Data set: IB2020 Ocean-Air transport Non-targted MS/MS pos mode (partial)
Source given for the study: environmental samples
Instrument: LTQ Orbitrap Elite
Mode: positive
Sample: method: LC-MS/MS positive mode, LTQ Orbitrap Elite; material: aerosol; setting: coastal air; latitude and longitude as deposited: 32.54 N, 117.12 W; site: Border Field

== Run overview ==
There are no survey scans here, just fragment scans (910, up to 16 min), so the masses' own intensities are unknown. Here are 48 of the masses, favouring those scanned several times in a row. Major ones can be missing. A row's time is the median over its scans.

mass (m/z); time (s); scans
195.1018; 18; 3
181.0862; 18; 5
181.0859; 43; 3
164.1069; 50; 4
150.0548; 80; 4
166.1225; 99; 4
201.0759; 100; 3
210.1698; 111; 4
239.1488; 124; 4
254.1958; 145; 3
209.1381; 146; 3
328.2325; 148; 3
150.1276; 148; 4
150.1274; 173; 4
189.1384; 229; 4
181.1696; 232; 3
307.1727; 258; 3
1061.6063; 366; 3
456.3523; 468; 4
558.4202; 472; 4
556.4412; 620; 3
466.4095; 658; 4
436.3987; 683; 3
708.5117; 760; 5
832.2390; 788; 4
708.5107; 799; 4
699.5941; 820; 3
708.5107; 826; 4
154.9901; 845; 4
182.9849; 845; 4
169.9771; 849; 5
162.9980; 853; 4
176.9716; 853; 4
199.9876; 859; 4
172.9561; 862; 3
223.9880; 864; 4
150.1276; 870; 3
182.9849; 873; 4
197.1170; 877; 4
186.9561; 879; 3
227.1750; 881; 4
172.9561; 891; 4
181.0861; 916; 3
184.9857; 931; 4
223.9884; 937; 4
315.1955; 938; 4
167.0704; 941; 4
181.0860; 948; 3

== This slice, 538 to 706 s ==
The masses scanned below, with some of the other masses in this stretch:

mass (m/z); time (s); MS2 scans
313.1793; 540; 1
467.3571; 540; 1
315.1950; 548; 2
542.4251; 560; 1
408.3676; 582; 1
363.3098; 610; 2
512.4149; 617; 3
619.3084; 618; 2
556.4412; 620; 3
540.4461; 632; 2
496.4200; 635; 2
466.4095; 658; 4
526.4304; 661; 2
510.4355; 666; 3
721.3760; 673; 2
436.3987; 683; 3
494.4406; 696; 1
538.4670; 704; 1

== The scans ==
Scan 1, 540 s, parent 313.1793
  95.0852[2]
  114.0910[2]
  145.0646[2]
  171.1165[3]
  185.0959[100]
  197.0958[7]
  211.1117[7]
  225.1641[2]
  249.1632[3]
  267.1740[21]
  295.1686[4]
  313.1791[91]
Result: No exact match. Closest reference: 1,4a-dimethyl-9-oxo-7-propan-2-yl-3,4,10,10a-tetrahydro-2H-phenanthrene-1-carboxylic acid, CC(C)c1ccc2c(c1)C(=O)CC1C(C)(C(=O)O)CCCC21C ([M+H]+ 315.1955), shifted by -2.0157 (-H2). Ion C20H25O3+, neutral C20H24O3. The scaffold is a hypothesis.
Peak assignments: 145.0646 = C10H9O+ | 171.1165 = C13H15+ | 185.0959 = C13H13O+ | 197.0958 = C14H13O+ | 211.1117 = C15H15O+ | 225.1641 = C17H21+ loss of C3H4O3 | 249.1632 = C19H21+ loss of CH2O2 + H2O | 267.1740 = C19H23O+ loss of CH2O2 | 313.1791 = C20H25O3+ precursor

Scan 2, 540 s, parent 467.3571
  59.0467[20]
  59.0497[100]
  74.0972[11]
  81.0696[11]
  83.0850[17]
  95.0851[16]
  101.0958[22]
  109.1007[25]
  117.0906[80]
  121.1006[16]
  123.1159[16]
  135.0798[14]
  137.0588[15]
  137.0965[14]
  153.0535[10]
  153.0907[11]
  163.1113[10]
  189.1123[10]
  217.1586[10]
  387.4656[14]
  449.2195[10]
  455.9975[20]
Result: Composition C24H51O8+; not identified further. Another ion of the same compound would help confirm this. Estimated probability 0.91.
Peak assignments: 59.0497 = C3H7O+ | 81.0696 = C6H9+ | 83.0850 = C6H11+ | 95.0851 = C7H11+ | 101.0958 = C6H13O+ | 109.1007 = C8H13+ | 117.0906 = C6H13O2+ | 121.1006 = C9H13+ | 123.1159 = C9H15+ | 135.0798 = C9H11O+ | 137.0588 = C8H9O2+ | 137.0965 = C9H13O+ | 153.0535 = C8H9O3+ | 153.0907 = C9H13O2+ | 163.1113 = C11H15O+ | 189.1123 = C9H17O4+ | 217.1586 = C15H21O+

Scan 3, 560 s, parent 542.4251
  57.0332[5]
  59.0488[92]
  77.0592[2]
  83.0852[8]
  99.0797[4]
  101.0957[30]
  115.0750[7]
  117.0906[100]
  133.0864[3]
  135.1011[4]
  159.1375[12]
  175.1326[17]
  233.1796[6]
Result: Likely formula C27H56O9 ([M+NH4]+, ion C27H60NO9+). Estimated probability 0.97. Class: Organooxygen compounds.
Candidates for C27H56O9 [M+NH4]+, with the chance of each: CCCOC(C)COC(C)COC(C)COC(C)COC(C)COC(C)COC(C)COC(C)CO 0.21 | CC(O)COC(C)COC(C)COC(C)COC(C)COC(C)COC(C)COC(C)COC(C)C (in silico) 0.15 | other 0.64
Peak assignments: 57.0332 = C3H5O+ | 59.0488 = C3H7O+ | 83.0852 = C6H11+ | 101.0957 = C6H13O+ | 115.0750 = C6H11O2+ | 117.0906 = C6H13O2+ | 135.1011 = C6H15O3+ | 159.1375 = C9H19O2+ | 175.1326 = C9H19O3+

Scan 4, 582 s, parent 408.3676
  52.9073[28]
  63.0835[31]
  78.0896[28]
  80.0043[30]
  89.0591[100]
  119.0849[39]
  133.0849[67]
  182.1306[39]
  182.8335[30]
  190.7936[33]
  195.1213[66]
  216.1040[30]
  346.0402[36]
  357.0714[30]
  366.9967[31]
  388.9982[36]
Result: Ion formula probably C22H50NO5+.

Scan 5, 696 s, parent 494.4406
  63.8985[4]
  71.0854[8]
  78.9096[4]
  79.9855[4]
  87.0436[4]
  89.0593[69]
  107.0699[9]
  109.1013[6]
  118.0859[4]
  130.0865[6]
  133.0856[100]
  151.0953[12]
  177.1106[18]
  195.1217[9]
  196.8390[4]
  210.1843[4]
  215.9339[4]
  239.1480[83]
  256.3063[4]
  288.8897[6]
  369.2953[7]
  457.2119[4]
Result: Likely formula C27H56O6 ([M+NH4]+, ion C27H60NO6+). Estimated probability 0.80.
Candidates for C27H56O6 [M+NH4]+, with the chance of each: CCCCCCCCCCCCCCCCCOCCOCCOCCOCCOCCO 0.39 | other 0.61
Peak assignments: 71.0854 = C5H11+ | 107.0699 = C4H11O3+ | 109.1013 = C8H13+ | 151.0953 = C6H15O4+ | 195.1217 = C8H19O5+ | 210.1843 = C13H24NO+ | 239.1480 = C10H23O6+

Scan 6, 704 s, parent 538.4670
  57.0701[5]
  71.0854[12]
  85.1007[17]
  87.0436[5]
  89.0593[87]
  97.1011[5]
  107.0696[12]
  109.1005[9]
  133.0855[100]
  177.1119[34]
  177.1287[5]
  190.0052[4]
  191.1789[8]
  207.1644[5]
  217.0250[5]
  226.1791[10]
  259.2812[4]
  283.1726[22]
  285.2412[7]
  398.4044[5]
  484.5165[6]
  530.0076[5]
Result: Ion formula probably C29H64NO7+. Estimated probability 0.70. Class: Organooxygen compounds.
Candidates for C29H60O7 [M+NH4]+, with the chance of each: CCCCCCCCCCCCCCCCCOCCOCCOCCOCCOCCOCCO 0.48 | other 0.52
Peak assignments: 57.0701 = C4H9+ | 71.0854 = C5H11+ | 85.1007 = C6H13+ | 87.0436 = C4H7O2+ | 97.1011 = C7H13+ | 107.0696 = C4H11O3+ | 109.1005 = C8H13+ | 191.1789 = C14H23+ | 226.1791 = C13H24NO2+ | 285.2412 = C17H33O3+

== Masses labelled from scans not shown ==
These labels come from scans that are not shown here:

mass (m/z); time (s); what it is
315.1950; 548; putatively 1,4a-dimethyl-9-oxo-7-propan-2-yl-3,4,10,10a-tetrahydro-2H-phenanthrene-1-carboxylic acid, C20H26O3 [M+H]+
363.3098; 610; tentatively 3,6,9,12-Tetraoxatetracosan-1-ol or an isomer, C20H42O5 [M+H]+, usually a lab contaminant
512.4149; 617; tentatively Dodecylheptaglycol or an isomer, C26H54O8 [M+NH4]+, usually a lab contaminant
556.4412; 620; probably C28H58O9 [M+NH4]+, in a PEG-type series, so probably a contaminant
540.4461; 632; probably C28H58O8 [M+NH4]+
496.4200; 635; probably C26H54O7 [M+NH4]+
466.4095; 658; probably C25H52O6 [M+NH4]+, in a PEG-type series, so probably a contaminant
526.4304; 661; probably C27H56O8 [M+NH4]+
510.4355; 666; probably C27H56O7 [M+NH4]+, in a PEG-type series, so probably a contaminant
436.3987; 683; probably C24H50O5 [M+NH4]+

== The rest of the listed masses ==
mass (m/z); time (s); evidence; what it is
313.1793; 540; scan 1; probably C20H24O3 [M+H]+
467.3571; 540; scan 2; probably C24H51O8+
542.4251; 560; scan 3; probably C27H56O9 [M+NH4]+
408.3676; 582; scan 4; tentatively C22H50NO5+
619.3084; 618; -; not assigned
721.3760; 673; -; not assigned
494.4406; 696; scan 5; probably C27H56O6 [M+NH4]+
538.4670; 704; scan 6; tentatively C29H64NO7+